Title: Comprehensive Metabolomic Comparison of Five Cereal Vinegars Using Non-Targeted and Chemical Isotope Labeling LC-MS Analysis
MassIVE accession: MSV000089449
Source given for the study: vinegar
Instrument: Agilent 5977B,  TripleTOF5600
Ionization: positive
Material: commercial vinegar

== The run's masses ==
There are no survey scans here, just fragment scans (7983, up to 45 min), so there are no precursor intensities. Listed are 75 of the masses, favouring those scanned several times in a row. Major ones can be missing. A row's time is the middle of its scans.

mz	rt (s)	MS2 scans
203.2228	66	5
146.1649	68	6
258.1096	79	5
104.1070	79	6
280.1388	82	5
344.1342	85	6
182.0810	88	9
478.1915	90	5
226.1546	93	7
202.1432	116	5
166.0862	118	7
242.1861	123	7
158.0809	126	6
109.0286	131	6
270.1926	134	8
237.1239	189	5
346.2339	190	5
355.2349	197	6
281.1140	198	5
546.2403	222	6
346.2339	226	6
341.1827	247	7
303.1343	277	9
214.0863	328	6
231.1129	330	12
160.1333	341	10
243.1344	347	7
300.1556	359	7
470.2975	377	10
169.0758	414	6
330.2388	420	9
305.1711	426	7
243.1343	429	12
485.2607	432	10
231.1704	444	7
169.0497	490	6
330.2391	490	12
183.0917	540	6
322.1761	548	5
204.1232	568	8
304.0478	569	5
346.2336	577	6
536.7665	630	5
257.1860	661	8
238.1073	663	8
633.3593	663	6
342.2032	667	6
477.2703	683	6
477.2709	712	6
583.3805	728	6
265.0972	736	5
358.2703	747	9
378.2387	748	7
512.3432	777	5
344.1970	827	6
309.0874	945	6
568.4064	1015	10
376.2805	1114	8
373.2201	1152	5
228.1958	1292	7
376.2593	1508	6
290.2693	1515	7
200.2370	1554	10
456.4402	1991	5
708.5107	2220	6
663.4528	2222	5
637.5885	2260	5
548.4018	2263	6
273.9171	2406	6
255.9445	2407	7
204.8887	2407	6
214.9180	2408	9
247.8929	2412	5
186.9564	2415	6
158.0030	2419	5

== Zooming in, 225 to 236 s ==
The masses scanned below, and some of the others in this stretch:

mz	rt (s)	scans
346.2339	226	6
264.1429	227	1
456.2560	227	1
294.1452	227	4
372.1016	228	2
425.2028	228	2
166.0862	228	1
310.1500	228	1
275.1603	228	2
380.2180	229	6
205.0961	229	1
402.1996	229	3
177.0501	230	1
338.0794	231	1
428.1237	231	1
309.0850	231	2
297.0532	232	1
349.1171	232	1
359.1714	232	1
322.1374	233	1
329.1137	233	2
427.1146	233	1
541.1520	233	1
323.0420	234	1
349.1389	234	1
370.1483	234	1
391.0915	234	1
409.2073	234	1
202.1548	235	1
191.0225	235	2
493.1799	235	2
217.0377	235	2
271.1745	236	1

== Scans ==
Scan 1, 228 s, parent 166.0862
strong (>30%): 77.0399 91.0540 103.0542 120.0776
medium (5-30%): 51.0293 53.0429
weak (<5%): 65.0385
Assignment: The ion is C9H12NO2+.
Assigned peaks:
  m/z 103.0542 C8H7+ (loss of CH5NO2)
  m/z 91.0540 C7H7+ (loss of C2H5NO2)
  m/z 77.0399 C6H5+ (loss of C3H7NO2)
  m/z 65.0385 C5H5+

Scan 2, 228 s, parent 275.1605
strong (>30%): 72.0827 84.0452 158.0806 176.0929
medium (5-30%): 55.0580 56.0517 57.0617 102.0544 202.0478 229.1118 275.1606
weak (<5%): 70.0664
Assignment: Ion C12H23N2O5+, likely [M+H]+ of C12H22N2O5; structure open. Class: Carboxylic acids and derivatives.
Chance of each structure for C12H22N2O5 [M+H]+:
  CCOC(=O)C(CCC(=O)O)NC(=O)C(N)C(C)C (in silico) 0.20
  none of these 0.80
Assigned peaks:
  m/z 275.1606 C12H23N2O5+ (precursor)
  m/z 176.0929 C7H14NO4+ (loss of C5H9NO)
  m/z 158.0806 C7H12NO3+
  m/z 102.0544 C4H8NO2+
  m/z 84.0452 C4H6NO+
  m/z 70.0664 C4H8N+

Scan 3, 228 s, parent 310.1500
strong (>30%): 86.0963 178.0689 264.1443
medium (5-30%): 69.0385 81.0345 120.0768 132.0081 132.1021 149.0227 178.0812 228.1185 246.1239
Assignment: Ion C12H24NO8+, likely [M+H]+ of C12H23NO8; structure open. Class: Carboxylic acids and derivatives.
Chance of each structure for C12H23NO8 [M+H]+:
  CCC(C)C(NC(=O)C(O)C(O)C(O)C(O)CO)C(=O)O (in silico) 0.16
  CC(C)CC(NC(=O)C(O)C(O)C(O)C(O)CO)C(=O)O 0.12
  none of these 0.72
Assigned peaks:
  m/z 264.1443 C11H22NO6+ (loss of CH2O2)
  m/z 149.0227 C8H5O3+
  m/z 132.1021 C6H14NO2+
  m/z 86.0963 C5H12N+
  m/z 81.0345 C5H5O+

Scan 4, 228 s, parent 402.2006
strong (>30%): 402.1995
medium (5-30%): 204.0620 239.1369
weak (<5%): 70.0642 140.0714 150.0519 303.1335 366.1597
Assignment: [M+Na]+ of C19H29N3O5; a weak lead is Val-Val-Tyr, CC(C)C(N)C(=O)NC(C(=O)NC(Cc1ccc(O)cc1)C(=O)O)C(C)C or something close to it. Class: Polypeptides. Another ion of the same compound would help confirm this.
Assigned peaks:
  m/z 402.1995 C19H29N3NaO5+ (precursor)
  m/z 239.1369 C10H20N2NaO3+
  m/z 204.0620 C6H10N3O5+
  m/z 140.0714 C7H10NO2+
  m/z 70.0642 C4H8N+

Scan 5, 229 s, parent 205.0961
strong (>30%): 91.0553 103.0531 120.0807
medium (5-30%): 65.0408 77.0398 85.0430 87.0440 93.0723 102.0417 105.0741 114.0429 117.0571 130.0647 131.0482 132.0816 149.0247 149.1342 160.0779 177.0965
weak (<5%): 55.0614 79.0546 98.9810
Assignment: Ion C11H13N2O2+, likely [M+H]+ of C11H12N2O2; structure open. Class: Carboxylic acids and derivatives.
Assigned peaks:
  m/z 132.0816 C9H10N+ (loss of C2H3NO2)
  m/z 131.0482 C9H7O+ (loss of C2H6N2O)
  m/z 130.0647 C9H8N+ (loss of C2H5NO2)
  m/z 120.0807 C8H10N+ (loss of C3H3NO2)
  m/z 91.0553 C7H7+
  m/z 87.0440 C4H7O2+
  m/z 79.0546 C6H7+
  m/z 77.0398 C6H5+

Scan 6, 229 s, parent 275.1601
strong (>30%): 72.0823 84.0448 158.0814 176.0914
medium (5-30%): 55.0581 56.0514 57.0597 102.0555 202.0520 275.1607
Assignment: Ion C12H23N2O5+, likely [M+H]+ of C12H22N2O5; structure open. Class: Carboxylic acids and derivatives.
Chance of each structure for C12H22N2O5 [M+H]+:
  CCOC(=O)C(CCC(=O)O)NC(=O)C(N)C(C)C (in silico) 0.20
  none of these 0.80
Assigned peaks:
  m/z 275.1607 C12H23N2O5+ (precursor)
  m/z 176.0914 C7H14NO4+ (loss of C5H9NO)
  m/z 158.0814 C7H12NO3+
  m/z 102.0555 C4H8NO2+
  m/z 84.0448 C4H6NO+

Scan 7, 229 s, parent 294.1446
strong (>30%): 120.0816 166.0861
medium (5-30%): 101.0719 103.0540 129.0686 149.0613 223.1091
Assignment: [M+H]+ of C14H19N3O4; probably Ala-Gly-Phe, CC(N)C(=O)NCC(=O)NC(Cc1ccccc1)C(=O)O or a near isomer.
Assigned peaks:
  m/z 223.1091 C11H15N2O3+ (loss of C3H5NO)
  m/z 166.0861 C9H12NO2+
  m/z 120.0816 C8H10N+
  m/z 103.0540 C8H7+
  m/z 101.0719 C4H9N2O+

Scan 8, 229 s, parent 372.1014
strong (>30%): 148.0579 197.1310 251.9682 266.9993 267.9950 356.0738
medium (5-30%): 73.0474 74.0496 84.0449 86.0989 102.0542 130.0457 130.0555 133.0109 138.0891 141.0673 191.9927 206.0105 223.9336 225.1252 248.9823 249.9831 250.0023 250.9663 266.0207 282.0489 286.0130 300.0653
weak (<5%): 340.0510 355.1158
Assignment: By mass alone: 102.0542 C4H8NO2+, 84.0449 C4H6NO+.

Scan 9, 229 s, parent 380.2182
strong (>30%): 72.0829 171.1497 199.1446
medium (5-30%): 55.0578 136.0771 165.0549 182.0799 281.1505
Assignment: The ion is C19H30N3O5+. Class: Polypeptides.
Assigned peaks:
  m/z 281.1505 C14H21N2O4+ (loss of C5H9NO)
  m/z 199.1446 C10H19N2O2+
  m/z 171.1497 C9H19N2O+
  m/z 165.0549 C9H9O3+
  m/z 136.0771 C8H10NO+

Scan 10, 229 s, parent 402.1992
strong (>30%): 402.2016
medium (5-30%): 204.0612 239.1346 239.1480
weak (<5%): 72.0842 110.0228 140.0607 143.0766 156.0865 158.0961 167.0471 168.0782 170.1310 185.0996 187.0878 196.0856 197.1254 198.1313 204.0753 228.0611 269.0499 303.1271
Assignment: The ion is C19H29N3NaO5+. Class: Polypeptides. Another ion of the same compound would help confirm this.
Assigned peaks:
  m/z 402.2016 C19H29N3NaO5+ (precursor)
  m/z 204.0753 C8H11N3NaO2+
  m/z 204.0612 C6H10N3O5+
  m/z 197.1254 C8H18N2NaO2+
  m/z 196.0856 C10H11N3Na+
  m/z 187.0878 C11H11N2O+
  m/z 167.0471 C10H8NaO+
  m/z 158.0961 C11H12N+
  m/z 110.0228 C5H4NO2+

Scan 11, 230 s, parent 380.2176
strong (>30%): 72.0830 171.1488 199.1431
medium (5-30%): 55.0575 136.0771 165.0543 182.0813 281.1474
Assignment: The ion is C19H30N3O5+. Class: Polypeptides.
Assigned peaks:
  m/z 199.1431 C10H19N2O2+
  m/z 182.0813 C9H12NO3+
  m/z 171.1488 C9H19N2O+
  m/z 165.0543 C9H9O3+
  m/z 136.0771 C8H10NO+

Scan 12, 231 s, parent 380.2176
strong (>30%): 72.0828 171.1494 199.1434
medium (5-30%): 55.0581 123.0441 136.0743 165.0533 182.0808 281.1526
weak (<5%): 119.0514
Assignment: [M+H]+ of C19H29N3O5; probably Val-Val-Tyr, CC(C)C(N)C(=O)NC(C(=O)NC(Cc1ccc(O)cc1)C(=O)O)C(C)C or a near isomer. Class: Polypeptides.
Assigned peaks:
  m/z 281.1526 C17H19N3O+•
  m/z 199.1434 C10H19N2O2+
  m/z 182.0808 C9H12NO3+
  m/z 171.1494 C9H19N2O+
  m/z 165.0533 C7H7N3O2+•
  m/z 123.0441 C7H7O2+

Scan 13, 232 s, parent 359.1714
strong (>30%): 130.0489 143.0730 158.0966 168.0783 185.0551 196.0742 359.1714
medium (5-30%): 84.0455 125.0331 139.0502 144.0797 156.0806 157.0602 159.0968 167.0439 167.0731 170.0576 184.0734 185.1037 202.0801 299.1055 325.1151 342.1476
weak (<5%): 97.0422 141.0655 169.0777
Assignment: Ion C18H23N4O4+, likely [M+H]+ of C18H22N4O4; structure open.
Chance of each structure for C18H22N4O4 [M+H]+:
  CC1NC(C(=O)NC(CCC(N)=O)C(=O)O)Cc2c1[nH]c1ccccc21 (in silico) 0.18
  none of these 0.82
Assigned peaks:
  m/z 359.1714 C18H23N4O4+ (precursor)
  m/z 342.1476 C18H20N3O4+ (loss of NH3)
  m/z 299.1055 C16H15N2O4+ (loss of C2H8N2)
  m/z 185.1037 C7H13N4O2+
  m/z 185.0551 C7H9N2O4+
  m/z 167.0731 C12H9N+•
  m/z 158.0966 C11H12N+
  m/z 157.0602 C6H9N2O3+
  m/z 156.0806 C11H10N+
  m/z 143.0730 C10H9N+•
  m/z 141.0655 C6H9N2O2+
  m/z 139.0502 C6H7N2O2+
  m/z 84.0455 C4H6NO+

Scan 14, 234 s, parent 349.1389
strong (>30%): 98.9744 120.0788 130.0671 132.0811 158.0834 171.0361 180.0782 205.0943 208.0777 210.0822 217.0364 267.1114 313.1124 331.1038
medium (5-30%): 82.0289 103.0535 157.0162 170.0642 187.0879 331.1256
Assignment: Mass differences fit C6H10O5 to 187.0879. By mass alone: 132.0811 C9H10N+, 82.0289 C4H4NO+.

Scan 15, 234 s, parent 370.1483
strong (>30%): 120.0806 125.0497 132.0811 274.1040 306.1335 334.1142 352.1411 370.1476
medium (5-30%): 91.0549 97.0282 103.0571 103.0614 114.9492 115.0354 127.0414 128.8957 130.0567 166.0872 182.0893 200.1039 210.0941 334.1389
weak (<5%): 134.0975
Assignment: Mass differences fit CH2O2 + H2O to 306.1335. By mass alone: 132.0811 C9H10N+, 120.0806 C8H10N+, 91.0549 C7H7+.

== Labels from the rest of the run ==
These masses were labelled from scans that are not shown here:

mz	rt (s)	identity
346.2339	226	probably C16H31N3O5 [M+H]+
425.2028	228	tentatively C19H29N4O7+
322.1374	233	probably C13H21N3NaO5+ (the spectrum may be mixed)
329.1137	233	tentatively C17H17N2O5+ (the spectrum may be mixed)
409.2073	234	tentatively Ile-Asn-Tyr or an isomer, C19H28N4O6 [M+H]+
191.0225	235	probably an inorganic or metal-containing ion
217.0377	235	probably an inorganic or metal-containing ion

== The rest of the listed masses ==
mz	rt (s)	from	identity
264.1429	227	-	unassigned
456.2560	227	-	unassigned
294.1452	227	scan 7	likely Ala-Gly-Phe or an isomer, C14H19N3O4 [M+H]+
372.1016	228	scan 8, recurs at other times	unassigned (perhaps background, or a peak's tail)
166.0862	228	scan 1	C9H12NO2+
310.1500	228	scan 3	probably C12H23NO8 [M+H]+
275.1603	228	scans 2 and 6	probably C12H22N2O5 [M+H]+
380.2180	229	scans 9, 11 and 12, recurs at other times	likely Val-Val-Tyr or an isomer, C19H29N3O5 [M+H]+ (perhaps background, or a peak's tail)
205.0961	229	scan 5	probably C11H12N2O2 [M+H]+
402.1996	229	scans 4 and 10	tentatively Val-Val-Tyr or an isomer, C19H29N3O5 [M+Na]+
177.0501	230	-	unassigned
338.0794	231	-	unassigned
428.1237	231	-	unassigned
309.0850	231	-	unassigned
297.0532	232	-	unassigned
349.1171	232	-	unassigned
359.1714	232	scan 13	probably C18H22N4O4 [M+H]+
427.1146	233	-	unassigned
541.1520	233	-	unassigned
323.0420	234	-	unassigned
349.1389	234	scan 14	unassigned
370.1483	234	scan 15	unassigned
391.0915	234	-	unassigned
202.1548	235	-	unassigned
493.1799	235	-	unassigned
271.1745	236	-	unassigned